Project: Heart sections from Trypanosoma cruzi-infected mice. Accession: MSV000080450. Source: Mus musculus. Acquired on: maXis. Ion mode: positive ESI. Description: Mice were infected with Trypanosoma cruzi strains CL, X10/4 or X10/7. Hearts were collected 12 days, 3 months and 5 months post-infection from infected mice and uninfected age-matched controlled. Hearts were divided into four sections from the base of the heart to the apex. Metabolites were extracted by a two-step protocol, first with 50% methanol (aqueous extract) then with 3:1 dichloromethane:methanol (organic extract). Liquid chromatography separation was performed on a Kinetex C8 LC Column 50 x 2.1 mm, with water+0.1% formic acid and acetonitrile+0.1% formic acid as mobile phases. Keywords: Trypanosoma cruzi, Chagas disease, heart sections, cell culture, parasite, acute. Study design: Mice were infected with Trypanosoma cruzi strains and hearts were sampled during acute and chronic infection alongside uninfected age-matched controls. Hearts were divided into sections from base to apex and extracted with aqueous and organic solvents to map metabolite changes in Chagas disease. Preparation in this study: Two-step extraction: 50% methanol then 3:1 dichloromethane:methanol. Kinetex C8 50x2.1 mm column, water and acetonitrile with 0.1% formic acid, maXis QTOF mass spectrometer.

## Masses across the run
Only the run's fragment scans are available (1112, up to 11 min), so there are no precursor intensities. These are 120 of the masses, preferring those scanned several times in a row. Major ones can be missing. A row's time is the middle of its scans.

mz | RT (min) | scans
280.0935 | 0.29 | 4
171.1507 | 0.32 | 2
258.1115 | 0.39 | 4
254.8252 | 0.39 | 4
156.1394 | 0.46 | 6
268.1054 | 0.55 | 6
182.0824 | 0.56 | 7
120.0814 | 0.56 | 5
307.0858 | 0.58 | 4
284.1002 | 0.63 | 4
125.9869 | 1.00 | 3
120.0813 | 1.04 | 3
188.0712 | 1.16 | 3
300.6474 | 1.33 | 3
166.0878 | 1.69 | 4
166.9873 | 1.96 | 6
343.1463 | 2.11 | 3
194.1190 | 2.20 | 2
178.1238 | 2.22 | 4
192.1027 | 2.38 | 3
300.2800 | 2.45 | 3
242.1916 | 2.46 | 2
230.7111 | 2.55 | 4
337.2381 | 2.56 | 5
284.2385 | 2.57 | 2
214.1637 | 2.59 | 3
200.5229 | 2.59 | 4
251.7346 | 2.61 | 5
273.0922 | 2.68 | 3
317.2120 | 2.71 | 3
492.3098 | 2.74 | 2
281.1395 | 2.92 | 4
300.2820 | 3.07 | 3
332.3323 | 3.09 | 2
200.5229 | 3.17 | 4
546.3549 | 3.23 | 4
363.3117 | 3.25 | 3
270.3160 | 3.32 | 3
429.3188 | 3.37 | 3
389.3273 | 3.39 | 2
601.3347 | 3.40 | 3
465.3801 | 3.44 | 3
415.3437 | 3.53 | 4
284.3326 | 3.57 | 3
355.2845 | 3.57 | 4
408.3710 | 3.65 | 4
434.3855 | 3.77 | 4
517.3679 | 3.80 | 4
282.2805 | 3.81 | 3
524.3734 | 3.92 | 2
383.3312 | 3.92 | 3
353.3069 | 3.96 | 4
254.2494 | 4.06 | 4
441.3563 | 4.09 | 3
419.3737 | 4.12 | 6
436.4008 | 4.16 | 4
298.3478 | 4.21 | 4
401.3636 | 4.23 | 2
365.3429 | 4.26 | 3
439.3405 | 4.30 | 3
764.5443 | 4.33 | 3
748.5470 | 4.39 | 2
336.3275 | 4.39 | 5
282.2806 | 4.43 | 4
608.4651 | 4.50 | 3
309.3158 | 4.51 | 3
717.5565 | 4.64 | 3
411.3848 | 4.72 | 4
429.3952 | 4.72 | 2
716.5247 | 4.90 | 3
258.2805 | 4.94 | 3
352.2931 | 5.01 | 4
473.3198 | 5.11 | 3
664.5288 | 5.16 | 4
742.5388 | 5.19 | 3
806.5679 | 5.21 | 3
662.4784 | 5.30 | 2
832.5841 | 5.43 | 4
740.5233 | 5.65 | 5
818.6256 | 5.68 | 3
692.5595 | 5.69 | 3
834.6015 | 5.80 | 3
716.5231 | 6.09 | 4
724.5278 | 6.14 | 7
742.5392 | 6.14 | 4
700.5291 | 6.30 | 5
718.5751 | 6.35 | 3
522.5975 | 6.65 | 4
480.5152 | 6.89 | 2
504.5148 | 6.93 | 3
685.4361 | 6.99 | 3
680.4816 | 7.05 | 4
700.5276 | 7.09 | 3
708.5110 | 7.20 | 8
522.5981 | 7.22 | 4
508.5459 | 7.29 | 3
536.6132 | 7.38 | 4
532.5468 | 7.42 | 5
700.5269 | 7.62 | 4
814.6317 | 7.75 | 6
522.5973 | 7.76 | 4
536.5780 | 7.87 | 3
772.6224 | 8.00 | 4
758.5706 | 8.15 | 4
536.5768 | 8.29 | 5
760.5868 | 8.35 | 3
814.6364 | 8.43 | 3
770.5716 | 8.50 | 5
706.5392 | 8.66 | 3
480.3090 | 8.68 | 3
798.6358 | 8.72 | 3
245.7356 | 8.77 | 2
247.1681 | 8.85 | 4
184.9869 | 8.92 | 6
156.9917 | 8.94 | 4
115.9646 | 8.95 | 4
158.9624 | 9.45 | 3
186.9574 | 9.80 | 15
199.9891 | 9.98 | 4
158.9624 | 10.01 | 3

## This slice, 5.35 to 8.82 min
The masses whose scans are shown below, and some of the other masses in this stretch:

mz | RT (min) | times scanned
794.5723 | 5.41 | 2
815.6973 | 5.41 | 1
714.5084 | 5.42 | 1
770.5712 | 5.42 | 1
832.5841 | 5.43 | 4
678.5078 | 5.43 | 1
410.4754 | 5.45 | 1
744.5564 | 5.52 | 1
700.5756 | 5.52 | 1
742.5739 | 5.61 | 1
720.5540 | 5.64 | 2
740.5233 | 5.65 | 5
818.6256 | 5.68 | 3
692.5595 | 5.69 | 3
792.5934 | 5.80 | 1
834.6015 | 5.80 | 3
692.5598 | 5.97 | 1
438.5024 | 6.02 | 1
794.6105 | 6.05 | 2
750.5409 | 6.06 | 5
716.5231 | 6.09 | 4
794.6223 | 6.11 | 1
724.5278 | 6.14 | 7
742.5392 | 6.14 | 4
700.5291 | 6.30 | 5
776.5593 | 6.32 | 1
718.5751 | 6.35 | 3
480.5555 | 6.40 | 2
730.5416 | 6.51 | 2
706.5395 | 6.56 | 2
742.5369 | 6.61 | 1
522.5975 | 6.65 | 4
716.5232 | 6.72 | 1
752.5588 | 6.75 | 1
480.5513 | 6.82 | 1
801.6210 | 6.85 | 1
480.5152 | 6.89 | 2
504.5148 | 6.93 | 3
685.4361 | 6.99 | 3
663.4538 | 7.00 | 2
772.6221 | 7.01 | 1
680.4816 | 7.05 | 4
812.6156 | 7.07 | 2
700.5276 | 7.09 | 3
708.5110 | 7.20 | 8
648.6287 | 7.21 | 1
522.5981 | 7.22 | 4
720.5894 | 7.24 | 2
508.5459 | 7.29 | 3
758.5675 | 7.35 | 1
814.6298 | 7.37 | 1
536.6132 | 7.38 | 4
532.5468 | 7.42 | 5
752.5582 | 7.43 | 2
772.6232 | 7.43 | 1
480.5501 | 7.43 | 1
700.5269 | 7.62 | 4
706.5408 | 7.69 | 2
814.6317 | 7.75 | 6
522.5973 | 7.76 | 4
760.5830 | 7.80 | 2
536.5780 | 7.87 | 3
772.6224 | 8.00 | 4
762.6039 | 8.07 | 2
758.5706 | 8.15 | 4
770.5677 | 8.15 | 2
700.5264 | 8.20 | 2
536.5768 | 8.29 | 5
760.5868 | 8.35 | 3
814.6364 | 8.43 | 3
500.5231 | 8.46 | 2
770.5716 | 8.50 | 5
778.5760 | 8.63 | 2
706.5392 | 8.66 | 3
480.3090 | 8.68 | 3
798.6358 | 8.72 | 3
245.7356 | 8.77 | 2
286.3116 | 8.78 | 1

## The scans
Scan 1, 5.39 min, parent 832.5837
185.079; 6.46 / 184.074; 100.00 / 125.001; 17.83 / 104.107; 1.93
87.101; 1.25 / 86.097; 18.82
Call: phosphatidylcholine; PC 40:7; C48H82NO8P; [M+H]+. Only the total of carbons and double bonds is known.

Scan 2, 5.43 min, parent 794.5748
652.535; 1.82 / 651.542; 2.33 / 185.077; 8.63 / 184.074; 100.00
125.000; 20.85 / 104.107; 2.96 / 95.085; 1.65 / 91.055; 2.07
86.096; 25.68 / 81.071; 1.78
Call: Ion formula C45H81NO8P+; adduct and structure open. Likely class: Glycerophospholipids.

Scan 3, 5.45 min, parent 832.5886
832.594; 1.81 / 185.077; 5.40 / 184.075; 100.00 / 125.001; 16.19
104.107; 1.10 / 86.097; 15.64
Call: PC 40:7, C48H82NO8P, [M+H]+; phosphatidylcholine by its class-specific fragments.

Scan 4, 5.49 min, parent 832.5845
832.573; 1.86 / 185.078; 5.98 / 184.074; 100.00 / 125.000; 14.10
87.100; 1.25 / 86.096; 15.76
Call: Level 3: PC 40:7 | C48H82NO8P | [M+H]+.

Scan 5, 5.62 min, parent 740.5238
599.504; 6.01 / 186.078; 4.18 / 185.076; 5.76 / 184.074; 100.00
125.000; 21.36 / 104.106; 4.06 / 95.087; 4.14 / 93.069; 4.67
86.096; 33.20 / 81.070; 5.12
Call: Ion formula C41H75NO8P+; adduct and structure open. Likely class: Glycerophospholipids.

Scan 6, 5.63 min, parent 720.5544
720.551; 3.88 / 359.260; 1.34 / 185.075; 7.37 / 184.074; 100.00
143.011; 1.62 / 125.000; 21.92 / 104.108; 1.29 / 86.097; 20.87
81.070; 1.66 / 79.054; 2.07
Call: Lipid: PC 31:0 (C39H78NO8P, [M+H]+). Sum composition; the individual chains are not resolved.

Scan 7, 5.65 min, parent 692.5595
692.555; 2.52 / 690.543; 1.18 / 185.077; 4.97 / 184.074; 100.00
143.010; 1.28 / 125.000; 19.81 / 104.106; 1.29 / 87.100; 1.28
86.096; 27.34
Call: Level 3: PC O-30:0 | C38H78NO7P | [M+H]+.

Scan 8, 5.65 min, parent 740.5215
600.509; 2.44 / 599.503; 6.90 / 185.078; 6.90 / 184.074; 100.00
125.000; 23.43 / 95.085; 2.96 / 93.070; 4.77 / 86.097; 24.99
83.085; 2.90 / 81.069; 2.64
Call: Ion formula C41H75NO8P+; adduct and structure open. Likely class: Glycerophospholipids.

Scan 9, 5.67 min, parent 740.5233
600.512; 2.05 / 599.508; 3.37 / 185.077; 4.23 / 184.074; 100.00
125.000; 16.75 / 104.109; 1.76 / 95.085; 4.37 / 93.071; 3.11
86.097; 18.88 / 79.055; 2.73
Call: Ion formula C41H75NO8P+; adduct and structure open. Likely class: Glycerophospholipids.

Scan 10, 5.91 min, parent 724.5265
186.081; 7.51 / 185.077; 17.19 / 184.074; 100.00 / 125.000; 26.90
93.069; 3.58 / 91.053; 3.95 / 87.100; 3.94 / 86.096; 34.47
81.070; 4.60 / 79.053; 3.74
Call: Ion formula probably C41H75NO7P+.

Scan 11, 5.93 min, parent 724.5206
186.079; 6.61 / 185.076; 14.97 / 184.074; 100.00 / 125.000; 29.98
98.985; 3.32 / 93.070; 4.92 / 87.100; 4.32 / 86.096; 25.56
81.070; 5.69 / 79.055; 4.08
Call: Ion formula probably C41H75NO7P+.

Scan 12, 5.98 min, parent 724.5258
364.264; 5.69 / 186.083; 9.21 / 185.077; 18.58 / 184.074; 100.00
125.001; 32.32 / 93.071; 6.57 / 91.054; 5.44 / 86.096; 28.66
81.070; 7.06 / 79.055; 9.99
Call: Ion formula probably C41H75NO7P+.

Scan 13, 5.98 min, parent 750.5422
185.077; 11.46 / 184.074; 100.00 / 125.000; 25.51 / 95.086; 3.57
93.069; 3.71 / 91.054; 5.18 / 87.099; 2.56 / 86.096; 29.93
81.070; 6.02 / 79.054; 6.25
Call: Ion formula probably C43H77NO7P+.

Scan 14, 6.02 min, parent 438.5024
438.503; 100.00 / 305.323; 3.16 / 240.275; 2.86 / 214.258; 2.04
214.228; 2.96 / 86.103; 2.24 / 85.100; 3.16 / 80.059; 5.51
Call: Ion formula probably C30H64N+. A better scan would help confirm this.

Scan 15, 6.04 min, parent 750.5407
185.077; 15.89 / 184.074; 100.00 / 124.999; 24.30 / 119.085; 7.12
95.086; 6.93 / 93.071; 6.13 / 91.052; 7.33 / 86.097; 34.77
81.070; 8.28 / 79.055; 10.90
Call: Ion formula probably C43H77NO7P+.

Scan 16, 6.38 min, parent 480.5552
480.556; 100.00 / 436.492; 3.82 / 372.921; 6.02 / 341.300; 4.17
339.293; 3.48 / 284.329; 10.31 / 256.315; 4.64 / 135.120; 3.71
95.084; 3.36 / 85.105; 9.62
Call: Ion formula probably C33H70N+. A better scan would help confirm this.

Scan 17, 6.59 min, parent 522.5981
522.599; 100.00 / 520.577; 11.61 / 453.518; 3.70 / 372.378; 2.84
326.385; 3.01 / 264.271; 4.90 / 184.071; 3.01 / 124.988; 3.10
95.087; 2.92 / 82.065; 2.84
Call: Ion formula probably C36H76N+. A better scan would help confirm this.

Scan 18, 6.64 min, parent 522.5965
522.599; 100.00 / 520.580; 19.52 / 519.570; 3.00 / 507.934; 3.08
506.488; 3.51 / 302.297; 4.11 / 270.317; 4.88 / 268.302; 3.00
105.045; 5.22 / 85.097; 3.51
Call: Ion formula probably C36H76N+.

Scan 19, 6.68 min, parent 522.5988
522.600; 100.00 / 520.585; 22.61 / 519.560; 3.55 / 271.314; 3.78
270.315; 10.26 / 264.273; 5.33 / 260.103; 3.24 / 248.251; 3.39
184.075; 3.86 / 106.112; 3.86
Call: Ion formula probably C36H76N+.

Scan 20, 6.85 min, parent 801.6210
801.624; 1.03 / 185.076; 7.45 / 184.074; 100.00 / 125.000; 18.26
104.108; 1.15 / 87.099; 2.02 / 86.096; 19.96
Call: Ion formula probably C45H87NO8P+.

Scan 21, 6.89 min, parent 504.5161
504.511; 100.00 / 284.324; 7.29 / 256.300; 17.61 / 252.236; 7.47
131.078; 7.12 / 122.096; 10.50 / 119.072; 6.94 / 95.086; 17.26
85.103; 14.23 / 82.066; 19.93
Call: Ion formula probably C34H66NO+. A better scan would help confirm this.
Possible structures (probability):
N-[(E,2S,3R)-3-hydroxyoctadec-4-en-2-yl]hexadecanamide, CCCCCCCCCCCCCC=CC(O)C(C)NC(=O)CCCCCCCCCCCCCCC as [M+H-H2O]+: 0.28
N-[(9Z,12Z)-octadeca-9,12-dienyl]hexadecanamide, CCCCCC=CCC=CCCCCCCCCNC(=O)CCCCCCCCCCCCCCC as [M+H]+: 0.17
not listed: 0.55

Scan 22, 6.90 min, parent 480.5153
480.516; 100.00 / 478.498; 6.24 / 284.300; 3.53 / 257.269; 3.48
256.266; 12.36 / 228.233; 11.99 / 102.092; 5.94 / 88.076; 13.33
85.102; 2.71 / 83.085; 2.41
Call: C32H66NO+; most likely C32H65NO as [M+H]+. No structure assigned. Likely class: Fatty Acyls.

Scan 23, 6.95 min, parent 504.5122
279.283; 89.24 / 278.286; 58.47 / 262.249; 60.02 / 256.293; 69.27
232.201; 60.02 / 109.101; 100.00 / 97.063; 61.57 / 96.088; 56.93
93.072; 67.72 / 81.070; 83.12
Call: Ion formula probably C34H66NO+. A better scan would help confirm this.

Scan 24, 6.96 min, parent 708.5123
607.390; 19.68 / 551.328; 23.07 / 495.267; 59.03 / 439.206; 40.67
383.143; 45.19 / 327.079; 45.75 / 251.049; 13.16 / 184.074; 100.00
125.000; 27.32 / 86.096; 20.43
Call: By mass alone: 86.096 C5H12N+.

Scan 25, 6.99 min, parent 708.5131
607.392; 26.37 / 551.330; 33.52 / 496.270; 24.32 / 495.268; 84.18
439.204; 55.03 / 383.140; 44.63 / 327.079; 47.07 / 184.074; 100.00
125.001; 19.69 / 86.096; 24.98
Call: By mass alone: 86.096 C5H12N+.

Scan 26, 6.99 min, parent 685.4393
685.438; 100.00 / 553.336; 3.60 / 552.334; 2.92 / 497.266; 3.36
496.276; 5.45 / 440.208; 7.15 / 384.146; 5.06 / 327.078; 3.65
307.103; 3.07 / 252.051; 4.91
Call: [M+Na]+ of C42H63O4P, probably Tris(2,4-di-tert-butylphenyl)phosphate, CC(C)(C)c1ccc(OP(=O)(Oc2ccc(C(C)(C)C)cc2C(C)(C)C)Oc2ccc(C(C)(C)C)cc2C(C)(C)C)c(C(C)(C)C)c1. Likely class: Organic phosphoric acids and derivatives. Another ion of the same compound would help confirm this.

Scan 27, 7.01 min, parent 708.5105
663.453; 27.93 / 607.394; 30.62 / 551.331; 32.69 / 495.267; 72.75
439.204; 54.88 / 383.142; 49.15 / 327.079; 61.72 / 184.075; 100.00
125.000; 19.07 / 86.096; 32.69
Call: Neutral losses: C2H7N to 663.453. By mass alone: 86.096 C5H12N+.

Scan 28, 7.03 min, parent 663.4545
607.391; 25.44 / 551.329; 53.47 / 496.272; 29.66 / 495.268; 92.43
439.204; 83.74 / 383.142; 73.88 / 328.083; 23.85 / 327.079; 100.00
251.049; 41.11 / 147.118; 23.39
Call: Appears at about the same time as scan 26, and the two masses fit one molecule, C42H63O4P, as [M+Na]+ there and [M+H]+ here. Level 3: C42H63O4P | [M+H]+ | Tris(2,4-di-tert-butylphenyl)phosphate or isomer | CC(C)(C)c1ccc(OP(=O)(Oc2ccc(C(C)(C)C)cc2C(C)(C)C)Oc2ccc(C(C)(C)C)cc2C(C)(C)C)c(C(C)(C)C)c1. Class: Organic phosphoric acids and derivatives.

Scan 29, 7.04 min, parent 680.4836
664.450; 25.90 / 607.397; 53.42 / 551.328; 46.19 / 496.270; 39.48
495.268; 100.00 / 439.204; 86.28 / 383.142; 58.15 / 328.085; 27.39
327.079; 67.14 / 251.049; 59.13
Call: Comes out with scan 26, and the two masses fit one molecule, C42H63O4P, as [M+Na]+ there and [M+NH4]+ here. So this ion is probably C42H67NO4P+.

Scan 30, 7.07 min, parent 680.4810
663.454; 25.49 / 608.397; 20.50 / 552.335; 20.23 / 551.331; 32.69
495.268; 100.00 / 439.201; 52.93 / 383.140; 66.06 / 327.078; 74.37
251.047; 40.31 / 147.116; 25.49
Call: Elutes with scan 26, and together they fit one molecule, C42H63O4P, as [M+Na]+ there and [M+NH4]+ here. Neutral losses: NH3 to 663.454. [M+NH4]+ of C42H63O4P; best candidate, uncertain: Tris(2,4-di-tert-butylphenyl)phosphate, CC(C)(C)c1ccc(OP(=O)(Oc2ccc(C(C)(C)C)cc2C(C)(C)C)Oc2ccc(C(C)(C)C)cc2C(C)(C)C)c(C(C)(C)C)c1. Likely class: Organic phosphoric acids and derivatives.
Possible structures for C42H63O4P [M+NH4]+ (probability):
Tris(2,4-di-tert-butylphenyl)phosphate, CC(C)(C)c1ccc(OP(=O)(Oc2ccc(C(C)(C)C)cc2C(C)(C)C)Oc2ccc(C(C)(C)C)cc2C(C)(C)C)c(C(C)(C)C)c1: 0.68
not listed: 0.32

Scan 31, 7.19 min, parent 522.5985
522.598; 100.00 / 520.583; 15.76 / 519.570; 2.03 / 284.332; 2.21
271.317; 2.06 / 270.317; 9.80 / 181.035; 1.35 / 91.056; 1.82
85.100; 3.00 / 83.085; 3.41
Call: Ion formula probably C36H76N+.

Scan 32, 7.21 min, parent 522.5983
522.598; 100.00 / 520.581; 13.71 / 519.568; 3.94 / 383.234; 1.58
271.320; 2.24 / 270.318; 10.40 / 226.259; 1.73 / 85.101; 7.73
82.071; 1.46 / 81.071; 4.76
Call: Ion formula C36H76N+; adduct and structure open.

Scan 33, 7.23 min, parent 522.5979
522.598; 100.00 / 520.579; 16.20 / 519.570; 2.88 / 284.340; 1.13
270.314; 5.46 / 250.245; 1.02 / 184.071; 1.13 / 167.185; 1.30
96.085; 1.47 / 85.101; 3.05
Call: Ion formula probably C36H76N+. A better scan would help confirm this.

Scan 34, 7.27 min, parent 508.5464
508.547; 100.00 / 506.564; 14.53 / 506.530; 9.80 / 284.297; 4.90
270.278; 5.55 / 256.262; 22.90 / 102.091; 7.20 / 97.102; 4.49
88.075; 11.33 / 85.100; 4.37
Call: C34H70NO+; most likely C34H69NO as [M+H]+. No structure assigned.
Possible structures for C34H69NO [M+H]+ (probability):
N-octadecylhexadecanamide, CCCCCCCCCCCCCCCCCCNC(=O)CCCCCCCCCCCCCCC: 0.39
N-hexadecyloctadecanamide, CCCCCCCCCCCCCCCCCC(=O)NCCCCCCCCCCCCCCCC: 0.14
not listed: 0.47

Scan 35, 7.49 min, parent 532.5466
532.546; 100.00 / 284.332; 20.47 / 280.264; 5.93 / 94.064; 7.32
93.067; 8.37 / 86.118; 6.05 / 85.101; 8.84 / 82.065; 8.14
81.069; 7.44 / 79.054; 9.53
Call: By mass alone: 85.101 C6H13+. Candidate ion formulas, none certain: C36H70NO+ 0.43.

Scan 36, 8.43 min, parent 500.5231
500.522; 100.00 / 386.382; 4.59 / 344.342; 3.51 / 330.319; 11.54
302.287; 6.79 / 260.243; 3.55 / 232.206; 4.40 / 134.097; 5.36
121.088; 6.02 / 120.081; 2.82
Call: By mass alone: 120.081 C8H10N+. Candidate ion formulas, none certain: C35H66N+ 0.43.

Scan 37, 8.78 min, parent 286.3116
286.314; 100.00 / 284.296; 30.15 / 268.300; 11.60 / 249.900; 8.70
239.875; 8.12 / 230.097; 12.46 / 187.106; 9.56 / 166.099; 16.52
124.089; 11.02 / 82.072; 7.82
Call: Neutral losses: H2O to 268.300.

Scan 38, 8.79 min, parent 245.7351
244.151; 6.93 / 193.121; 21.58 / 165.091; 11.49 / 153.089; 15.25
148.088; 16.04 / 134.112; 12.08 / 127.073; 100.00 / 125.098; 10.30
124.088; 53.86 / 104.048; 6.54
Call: No annotation.

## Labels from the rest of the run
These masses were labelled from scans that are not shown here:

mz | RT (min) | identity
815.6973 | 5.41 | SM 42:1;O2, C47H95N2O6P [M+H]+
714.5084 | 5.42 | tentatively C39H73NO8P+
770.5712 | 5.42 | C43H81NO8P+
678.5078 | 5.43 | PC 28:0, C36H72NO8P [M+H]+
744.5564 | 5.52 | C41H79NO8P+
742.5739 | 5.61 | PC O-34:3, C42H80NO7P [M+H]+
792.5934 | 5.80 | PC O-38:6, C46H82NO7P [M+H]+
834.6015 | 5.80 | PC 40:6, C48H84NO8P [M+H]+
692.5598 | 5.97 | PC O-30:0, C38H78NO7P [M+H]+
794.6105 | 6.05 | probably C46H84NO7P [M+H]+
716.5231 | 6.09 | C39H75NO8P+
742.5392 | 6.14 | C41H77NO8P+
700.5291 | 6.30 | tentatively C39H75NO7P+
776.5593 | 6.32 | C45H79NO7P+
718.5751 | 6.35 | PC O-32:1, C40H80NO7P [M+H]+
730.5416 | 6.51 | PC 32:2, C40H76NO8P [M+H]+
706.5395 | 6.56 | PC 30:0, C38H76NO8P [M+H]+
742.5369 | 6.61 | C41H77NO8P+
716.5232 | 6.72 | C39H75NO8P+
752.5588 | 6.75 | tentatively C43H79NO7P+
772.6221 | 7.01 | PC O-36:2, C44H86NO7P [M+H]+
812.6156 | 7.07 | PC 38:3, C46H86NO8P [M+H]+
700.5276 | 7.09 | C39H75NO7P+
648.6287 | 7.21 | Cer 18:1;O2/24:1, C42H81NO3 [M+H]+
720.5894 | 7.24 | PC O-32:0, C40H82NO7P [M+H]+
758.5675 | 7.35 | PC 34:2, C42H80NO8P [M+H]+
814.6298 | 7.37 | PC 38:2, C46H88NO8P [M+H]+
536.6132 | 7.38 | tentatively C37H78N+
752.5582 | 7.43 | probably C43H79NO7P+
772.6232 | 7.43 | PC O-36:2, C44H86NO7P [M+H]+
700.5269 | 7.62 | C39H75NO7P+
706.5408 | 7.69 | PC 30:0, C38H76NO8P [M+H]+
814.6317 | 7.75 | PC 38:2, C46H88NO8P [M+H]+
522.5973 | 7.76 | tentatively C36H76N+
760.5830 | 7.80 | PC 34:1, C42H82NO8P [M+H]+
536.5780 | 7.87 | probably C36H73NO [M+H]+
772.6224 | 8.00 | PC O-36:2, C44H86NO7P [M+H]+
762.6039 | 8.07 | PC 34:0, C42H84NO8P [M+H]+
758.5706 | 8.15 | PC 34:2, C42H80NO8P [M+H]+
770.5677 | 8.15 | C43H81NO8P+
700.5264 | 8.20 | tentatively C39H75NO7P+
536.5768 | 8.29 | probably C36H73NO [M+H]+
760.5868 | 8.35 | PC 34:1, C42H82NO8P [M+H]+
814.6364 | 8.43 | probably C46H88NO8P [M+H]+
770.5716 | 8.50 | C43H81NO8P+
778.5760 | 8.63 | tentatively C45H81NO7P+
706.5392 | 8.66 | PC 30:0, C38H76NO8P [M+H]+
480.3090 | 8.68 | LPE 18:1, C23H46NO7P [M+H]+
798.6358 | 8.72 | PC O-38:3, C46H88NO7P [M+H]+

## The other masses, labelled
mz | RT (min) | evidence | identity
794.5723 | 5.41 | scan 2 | C45H81NO8P+
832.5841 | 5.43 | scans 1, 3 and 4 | PC 40:7, C48H82NO8P [M+H]+
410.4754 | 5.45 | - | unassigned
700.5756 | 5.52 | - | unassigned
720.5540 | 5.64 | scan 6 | PC 31:0, C39H78NO8P [M+H]+
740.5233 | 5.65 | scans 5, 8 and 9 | C41H75NO8P+
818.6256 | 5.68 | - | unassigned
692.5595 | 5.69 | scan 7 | PC O-30:0, C38H78NO7P [M+H]+
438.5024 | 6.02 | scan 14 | tentatively C30H64N+
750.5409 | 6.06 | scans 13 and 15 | tentatively C43H77NO7P+
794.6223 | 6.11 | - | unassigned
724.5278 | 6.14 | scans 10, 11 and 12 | tentatively C41H75NO7P+
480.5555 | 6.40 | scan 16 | tentatively C33H70N+
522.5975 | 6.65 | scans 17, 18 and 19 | tentatively C36H76N+
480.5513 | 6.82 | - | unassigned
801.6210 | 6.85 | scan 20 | perhaps an isotope peak of C45H87NO8P+
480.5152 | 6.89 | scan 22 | probably C32H65NO [M+H]+
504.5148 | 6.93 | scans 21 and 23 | tentatively C34H66NO+
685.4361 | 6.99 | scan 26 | likely Tris(2,4-di-tert-butylphenyl)phosphate, C42H63O4P [M+Na]+, usually a lab contaminant
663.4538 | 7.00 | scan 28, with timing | probably [M+H]+ of the molecule that gives 685.4361 (likely Tris(2,4-di-tert-butylphenyl)phosphate), usually a lab contaminant
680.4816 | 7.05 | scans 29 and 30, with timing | probably [M+NH4]+ of the molecule that gives 685.4361 (likely Tris(2,4-di-tert-butylphenyl)phosphate), usually a lab contaminant
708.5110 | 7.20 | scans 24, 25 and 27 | unassigned
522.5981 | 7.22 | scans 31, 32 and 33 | tentatively C36H76N+
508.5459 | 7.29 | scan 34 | probably C34H69NO [M+H]+
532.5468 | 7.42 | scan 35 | unassigned
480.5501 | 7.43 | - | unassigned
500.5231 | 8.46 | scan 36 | unassigned
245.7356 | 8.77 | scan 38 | unassigned
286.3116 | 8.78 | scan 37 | unassigned

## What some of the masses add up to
- At 6.99 min, 3 masses probably come from one molecule, likely Tris(2,4-di-tert-butylphenyl)phosphate (C42H63O4P), usually a lab contaminant: 685.4361 [M+Na]+, 663.4538 [M+H]+ and 680.4816 [M+NH4]+.